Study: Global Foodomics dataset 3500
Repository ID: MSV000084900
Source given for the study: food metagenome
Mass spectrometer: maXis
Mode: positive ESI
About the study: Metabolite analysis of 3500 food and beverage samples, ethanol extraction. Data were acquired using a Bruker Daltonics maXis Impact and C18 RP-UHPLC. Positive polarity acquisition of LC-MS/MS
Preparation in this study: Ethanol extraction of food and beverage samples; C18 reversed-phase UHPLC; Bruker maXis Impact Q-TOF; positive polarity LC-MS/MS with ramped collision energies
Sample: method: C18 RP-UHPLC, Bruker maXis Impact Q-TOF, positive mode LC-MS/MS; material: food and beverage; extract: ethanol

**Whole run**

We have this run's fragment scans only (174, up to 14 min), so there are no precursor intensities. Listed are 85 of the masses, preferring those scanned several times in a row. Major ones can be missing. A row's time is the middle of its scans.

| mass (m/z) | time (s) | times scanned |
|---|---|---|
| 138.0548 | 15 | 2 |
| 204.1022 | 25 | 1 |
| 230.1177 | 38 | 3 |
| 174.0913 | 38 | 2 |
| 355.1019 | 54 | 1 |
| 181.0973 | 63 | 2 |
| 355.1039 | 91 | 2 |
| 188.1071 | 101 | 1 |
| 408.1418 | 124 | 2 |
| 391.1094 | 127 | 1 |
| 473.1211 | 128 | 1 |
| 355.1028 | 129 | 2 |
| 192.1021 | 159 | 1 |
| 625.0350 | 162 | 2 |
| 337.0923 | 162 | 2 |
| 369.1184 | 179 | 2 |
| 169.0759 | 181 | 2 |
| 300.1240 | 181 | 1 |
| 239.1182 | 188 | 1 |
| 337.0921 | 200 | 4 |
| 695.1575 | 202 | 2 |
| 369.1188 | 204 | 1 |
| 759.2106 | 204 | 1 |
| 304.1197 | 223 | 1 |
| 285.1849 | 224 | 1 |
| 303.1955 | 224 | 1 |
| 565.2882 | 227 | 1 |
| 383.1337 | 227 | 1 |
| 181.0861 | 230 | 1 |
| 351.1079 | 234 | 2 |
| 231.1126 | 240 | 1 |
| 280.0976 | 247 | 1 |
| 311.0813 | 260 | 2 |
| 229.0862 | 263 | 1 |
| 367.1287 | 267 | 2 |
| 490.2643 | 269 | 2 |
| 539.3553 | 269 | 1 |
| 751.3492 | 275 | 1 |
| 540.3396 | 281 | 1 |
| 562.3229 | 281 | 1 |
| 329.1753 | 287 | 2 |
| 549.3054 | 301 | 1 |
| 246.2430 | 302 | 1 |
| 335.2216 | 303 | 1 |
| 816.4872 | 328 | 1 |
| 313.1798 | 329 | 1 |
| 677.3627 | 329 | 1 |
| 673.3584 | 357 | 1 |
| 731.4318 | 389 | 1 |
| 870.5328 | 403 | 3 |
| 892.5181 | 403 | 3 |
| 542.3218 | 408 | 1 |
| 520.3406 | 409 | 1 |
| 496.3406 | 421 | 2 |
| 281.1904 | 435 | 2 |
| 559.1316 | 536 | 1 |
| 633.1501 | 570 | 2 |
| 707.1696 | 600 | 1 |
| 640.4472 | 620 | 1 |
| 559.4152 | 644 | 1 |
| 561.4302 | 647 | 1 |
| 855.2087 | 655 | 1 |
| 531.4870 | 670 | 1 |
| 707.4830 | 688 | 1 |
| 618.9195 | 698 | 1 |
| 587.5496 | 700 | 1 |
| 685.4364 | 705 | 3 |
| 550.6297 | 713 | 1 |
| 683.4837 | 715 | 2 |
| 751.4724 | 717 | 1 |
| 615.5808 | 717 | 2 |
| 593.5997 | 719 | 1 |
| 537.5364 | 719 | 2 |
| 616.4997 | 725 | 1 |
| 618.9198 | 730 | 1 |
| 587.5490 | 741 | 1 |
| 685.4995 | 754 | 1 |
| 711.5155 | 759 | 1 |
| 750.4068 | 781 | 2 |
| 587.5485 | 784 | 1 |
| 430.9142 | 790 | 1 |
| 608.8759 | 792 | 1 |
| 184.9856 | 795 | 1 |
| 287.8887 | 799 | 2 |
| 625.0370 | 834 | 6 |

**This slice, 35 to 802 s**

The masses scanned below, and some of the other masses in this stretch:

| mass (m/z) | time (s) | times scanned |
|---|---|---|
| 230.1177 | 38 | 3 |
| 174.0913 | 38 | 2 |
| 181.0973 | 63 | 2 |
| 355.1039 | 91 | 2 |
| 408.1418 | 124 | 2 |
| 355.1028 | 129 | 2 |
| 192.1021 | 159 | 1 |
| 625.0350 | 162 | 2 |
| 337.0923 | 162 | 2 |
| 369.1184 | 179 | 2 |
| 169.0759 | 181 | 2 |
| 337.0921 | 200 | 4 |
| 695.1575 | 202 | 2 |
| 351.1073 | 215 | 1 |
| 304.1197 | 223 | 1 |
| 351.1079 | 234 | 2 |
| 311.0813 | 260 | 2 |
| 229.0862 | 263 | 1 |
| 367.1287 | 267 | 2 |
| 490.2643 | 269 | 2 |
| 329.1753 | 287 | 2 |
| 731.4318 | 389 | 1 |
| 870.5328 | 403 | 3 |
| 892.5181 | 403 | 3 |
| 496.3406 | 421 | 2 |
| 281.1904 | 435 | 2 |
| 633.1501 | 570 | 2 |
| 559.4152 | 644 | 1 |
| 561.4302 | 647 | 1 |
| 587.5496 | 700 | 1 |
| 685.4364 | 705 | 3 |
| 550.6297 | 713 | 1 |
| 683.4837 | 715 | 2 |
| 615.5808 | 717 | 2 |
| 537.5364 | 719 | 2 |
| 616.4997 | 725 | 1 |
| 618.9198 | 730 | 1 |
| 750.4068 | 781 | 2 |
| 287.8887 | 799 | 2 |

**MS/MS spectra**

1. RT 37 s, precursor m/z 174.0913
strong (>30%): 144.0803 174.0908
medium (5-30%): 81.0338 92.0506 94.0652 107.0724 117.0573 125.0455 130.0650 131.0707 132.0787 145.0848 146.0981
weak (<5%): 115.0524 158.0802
Tentative composition C11H12NO+. This scan alone may not settle the call. (p = 0.84).
Assigned peaks: 81.0338 = C5H5O+ loss of C6H7N; 94.0652 = C6H8N+ loss of C5H4O; 107.0724 = C7H9N+•; 117.0573 = C8H7N+•; 130.0650 = C9H8N+ loss of C2H4O; 144.0803 = C10H10N+ loss of CH2O; 174.0908 = C11H12NO+ (precursor)

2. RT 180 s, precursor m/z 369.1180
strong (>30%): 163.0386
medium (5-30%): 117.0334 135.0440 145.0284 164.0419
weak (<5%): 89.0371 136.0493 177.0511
Ion C17H21O9+, likely [M+H]+ of C17H20O9; structure open. (p = 0.99).
Assigned peaks: 117.0334 = C8H5O+; 135.0440 = C8H7O2+; 145.0284 = C9H5O2+; 163.0386 = C9H7O3+

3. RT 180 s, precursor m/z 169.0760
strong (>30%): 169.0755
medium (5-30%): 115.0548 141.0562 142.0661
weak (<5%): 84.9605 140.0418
[M+H]+ of C11H8N2; a weak lead is Norharman, c1ccc2c(c1)[nH]c1cnccc12 or something close to it. (p = 0.53).
Possible structures for C11H8N2 [M+H]+ (probability): Norharman, c1ccc2c(c1)[nH]c1cnccc12 26%; other 74%
Assigned peaks: 115.0548 = C9H7+ loss of C2H2N2; 141.0562 = C10H7N+•; 142.0661 = C10H8N+ loss of HCN; 169.0755 = C11H9N2+ (precursor)

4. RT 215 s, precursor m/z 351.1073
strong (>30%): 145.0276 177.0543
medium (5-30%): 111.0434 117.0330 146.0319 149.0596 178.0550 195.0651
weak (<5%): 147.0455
Composition C17H19O8+; not identified further. (p = 1.00). Class: Cinnamic acids and derivatives.
Assigned peaks: 111.0434 = C6H7O2+; 117.0330 = C8H5O+; 145.0276 = C9H5O2+; 149.0596 = C9H9O2+; 177.0543 = C10H9O3+ loss of C7H10O5; 195.0651 = C10H11O4+ loss of C7H8O4

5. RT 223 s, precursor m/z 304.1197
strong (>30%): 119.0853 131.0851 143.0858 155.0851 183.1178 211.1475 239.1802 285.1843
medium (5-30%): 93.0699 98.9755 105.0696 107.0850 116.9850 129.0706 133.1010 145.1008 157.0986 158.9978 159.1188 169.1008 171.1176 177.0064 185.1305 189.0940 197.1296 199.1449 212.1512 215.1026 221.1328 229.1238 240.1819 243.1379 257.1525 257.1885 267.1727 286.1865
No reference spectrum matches. No formula scored well. Fragments with one fitting formula: 171.1176 C13H15+, 169.1008 C13H13+, 155.0851 C12H11+, 145.1008 C11H13+, 143.0858 C11H11+, 133.1010 C10H13+, 131.0851 C10H11+, 129.0706 C10H9+, 119.0853 C9H11+, 107.0850 C8H11+, 105.0696 C8H9+, 93.0699 C7H9+.

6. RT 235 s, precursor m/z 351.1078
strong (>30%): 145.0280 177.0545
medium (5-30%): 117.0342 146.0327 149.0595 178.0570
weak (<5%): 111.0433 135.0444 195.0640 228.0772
Composition C17H19O8+; not identified further. (p = 1.00). Class: Cinnamic acids and derivatives.
Assigned peaks: 111.0433 = C6H7O2+; 117.0342 = C8H5O+; 145.0280 = C9H5O2+; 149.0595 = C9H9O2+; 177.0545 = C10H9O3+ loss of C7H10O5

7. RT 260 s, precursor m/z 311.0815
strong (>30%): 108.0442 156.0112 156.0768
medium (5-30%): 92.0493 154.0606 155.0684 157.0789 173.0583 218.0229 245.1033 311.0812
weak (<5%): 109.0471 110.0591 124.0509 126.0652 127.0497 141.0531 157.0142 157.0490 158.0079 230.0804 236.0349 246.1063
Likely Sulfadimethoxine, COc1cc(NS(=O)(=O)c2ccc(N)cc2)nc(OC)n1 (C12H14N4O4S, [M+H]+). (p = 0.79). Class: Benzene and substituted derivatives.
Possible structures for C12H14N4O4S [M+H]+ (probability): Sulfadimethoxine, COc1cc(NS(=O)(=O)c2ccc(N)cc2)nc(OC)n1 79%; sulphamoprine, COc1cc(OC)nc(NS(=O)(=O)c2ccc(N)cc2)n1 9%; Sulfadoxine, COc1ncnc(NS(=O)(=O)c2ccc(N)cc2)c1OC 5%; other 7%
Assigned peaks: 92.0493 = C6H6N+ (*c1ccc(N)cc1); 108.0442 = C6H6NO+; 154.0606 = C6H8N3O2+ (*Nc1cc(OC)nc(OC)n1); 156.0112 = C6H6NO2S+ (*S(=O)(=O)c1ccc(N)cc1); 156.0768 = C6H10N3O2+ (*Nc1cc(OC)nc(OC)n1); 218.0229 = C6H8N3O4S+ (*S(=O)(=O)Nc1cc(OC)nc(OC)n1); 245.1033 = C12H13N4O2+ loss of H2O2S; 311.0812 = C12H15N4O4S+ (precursor)

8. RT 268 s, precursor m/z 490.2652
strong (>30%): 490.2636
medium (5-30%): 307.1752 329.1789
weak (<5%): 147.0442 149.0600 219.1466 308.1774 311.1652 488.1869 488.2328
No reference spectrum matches. Ranked ion formulas (unconfirmed): C23H40NO10+, score 0.27.

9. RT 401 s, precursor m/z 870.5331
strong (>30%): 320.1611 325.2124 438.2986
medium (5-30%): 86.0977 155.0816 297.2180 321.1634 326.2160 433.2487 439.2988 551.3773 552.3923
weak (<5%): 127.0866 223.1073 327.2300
Tentative composition C45H72N7O10+. (p = 0.64).
Assigned peaks: 155.0816 = C7H11N2O2+; 297.2180 = C16H29N2O3+

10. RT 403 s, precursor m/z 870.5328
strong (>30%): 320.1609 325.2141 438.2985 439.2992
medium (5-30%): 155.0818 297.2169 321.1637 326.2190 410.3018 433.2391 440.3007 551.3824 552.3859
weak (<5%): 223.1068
Tentative composition C45H72N7O10+. (p = 0.64).
Assigned peaks: 155.0818 = C7H11N2O2+; 223.1068 = C11H15N2O3+; 297.2169 = C16H29N2O3+

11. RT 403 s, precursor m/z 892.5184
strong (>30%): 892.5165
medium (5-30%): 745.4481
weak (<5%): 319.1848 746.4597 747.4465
Tentative composition C45H71N7NaO10+. This scan alone may not settle the call. (p = 0.78)

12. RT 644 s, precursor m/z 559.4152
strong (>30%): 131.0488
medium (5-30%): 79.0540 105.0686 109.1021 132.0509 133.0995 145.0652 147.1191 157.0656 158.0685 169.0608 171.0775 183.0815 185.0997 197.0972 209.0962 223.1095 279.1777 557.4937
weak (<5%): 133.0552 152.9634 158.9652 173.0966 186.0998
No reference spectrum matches. No formula scored well. Fragments with one fitting formula: 109.1021 C8H13+, 79.0540 C6H7+.

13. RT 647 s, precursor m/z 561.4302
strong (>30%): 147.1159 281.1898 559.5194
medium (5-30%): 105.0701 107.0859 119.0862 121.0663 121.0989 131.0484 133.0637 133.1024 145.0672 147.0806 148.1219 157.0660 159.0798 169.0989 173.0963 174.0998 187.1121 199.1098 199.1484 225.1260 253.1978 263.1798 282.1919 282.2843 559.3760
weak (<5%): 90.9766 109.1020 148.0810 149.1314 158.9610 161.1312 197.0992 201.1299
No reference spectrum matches. No formula scored well. Fragments with one fitting formula: 119.0862 C9H11+, 107.0859 C8H11+, 105.0701 C8H9+.

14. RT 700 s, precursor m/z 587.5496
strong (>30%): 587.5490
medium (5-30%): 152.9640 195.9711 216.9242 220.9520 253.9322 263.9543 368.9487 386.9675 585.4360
Likely inorganic or metal-containing ion. (p = 0.80)

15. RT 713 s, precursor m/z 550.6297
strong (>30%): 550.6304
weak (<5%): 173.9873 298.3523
Tentative composition C38H80N+. This scan alone may not settle the call.

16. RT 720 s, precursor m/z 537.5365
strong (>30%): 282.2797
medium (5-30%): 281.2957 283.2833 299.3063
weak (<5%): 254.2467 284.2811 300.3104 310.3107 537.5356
[M+H]+ of C34H68N2O2; a weak lead is N-[2-(hexadecanoylamino)ethyl]hexadecanamide, CCCCCCCCCCCCCCCC(=O)NCCNC(=O)CCCCCCCCCCCCCCC or something close to it. (p = 0.68).
Assigned peaks: 281.2957 = C18H37N2+; 282.2797 = C18H36NO+; 299.3063 = C18H39N2O+; 537.5356 = C34H69N2O2+ (precursor)

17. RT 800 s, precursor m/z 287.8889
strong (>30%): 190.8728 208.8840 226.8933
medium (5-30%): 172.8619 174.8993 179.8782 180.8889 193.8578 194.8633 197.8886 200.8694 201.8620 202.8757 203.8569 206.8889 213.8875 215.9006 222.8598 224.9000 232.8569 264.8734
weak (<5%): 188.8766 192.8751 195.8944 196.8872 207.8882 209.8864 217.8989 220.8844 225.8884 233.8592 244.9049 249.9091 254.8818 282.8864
Likely inorganic or metal-containing ion. (p = 0.80)

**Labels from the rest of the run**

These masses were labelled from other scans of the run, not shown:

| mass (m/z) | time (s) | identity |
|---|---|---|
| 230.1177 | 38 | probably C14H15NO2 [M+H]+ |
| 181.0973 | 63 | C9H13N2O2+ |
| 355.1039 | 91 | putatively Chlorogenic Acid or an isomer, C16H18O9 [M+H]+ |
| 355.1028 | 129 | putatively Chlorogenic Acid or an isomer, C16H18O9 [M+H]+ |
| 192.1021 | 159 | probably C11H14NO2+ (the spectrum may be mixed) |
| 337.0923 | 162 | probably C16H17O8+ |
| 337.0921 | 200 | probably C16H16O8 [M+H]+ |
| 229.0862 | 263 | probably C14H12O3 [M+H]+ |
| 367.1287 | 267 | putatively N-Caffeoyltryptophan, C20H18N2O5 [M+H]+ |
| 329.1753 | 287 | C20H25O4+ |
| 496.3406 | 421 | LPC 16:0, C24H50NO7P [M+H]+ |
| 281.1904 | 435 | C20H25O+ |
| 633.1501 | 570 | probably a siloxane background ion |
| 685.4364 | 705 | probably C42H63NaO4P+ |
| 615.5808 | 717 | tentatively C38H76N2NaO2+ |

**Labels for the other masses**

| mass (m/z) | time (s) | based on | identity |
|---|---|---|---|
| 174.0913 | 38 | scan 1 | tentatively C11H12NO+ |
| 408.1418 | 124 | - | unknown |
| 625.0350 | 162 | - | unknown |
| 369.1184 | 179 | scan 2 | probably C17H20O9 [M+H]+ |
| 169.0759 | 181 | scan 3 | tentatively Norharman or an isomer, C11H8N2 [M+H]+ |
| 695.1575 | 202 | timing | probably [2M+Na]+ of the molecule that gives 337.0921 (C16H16O8) |
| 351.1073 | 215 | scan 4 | C17H19O8+ |
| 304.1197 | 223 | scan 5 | unknown |
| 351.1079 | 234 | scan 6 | C17H19O8+ |
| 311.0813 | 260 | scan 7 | likely Sulfadimethoxine, C12H14N4O4S [M+H]+, often an added standard |
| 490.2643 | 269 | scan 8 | unknown |
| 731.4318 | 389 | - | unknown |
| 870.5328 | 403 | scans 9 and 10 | tentatively C45H72N7O10+ |
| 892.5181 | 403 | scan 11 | tentatively C45H71N7NaO10+ |
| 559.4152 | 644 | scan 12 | unknown |
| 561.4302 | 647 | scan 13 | unknown |
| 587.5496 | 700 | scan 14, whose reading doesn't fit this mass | unknown |
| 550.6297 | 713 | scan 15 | tentatively C38H80N+ |
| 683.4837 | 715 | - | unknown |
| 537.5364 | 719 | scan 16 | tentatively N-[2-(hexadecanoylamino)ethyl]hexadecanamide or an isomer, C34H68N2O2 [M+H]+, usually a lab contaminant |
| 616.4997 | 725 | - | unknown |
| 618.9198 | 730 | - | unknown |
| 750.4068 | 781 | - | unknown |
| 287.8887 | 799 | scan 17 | probably an inorganic or metal-containing ion |

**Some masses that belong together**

- At 200 s, 2 masses probably come from one molecule, C16H16O8: 337.0921 [M+H]+ and 695.1575 [2M+Na]+.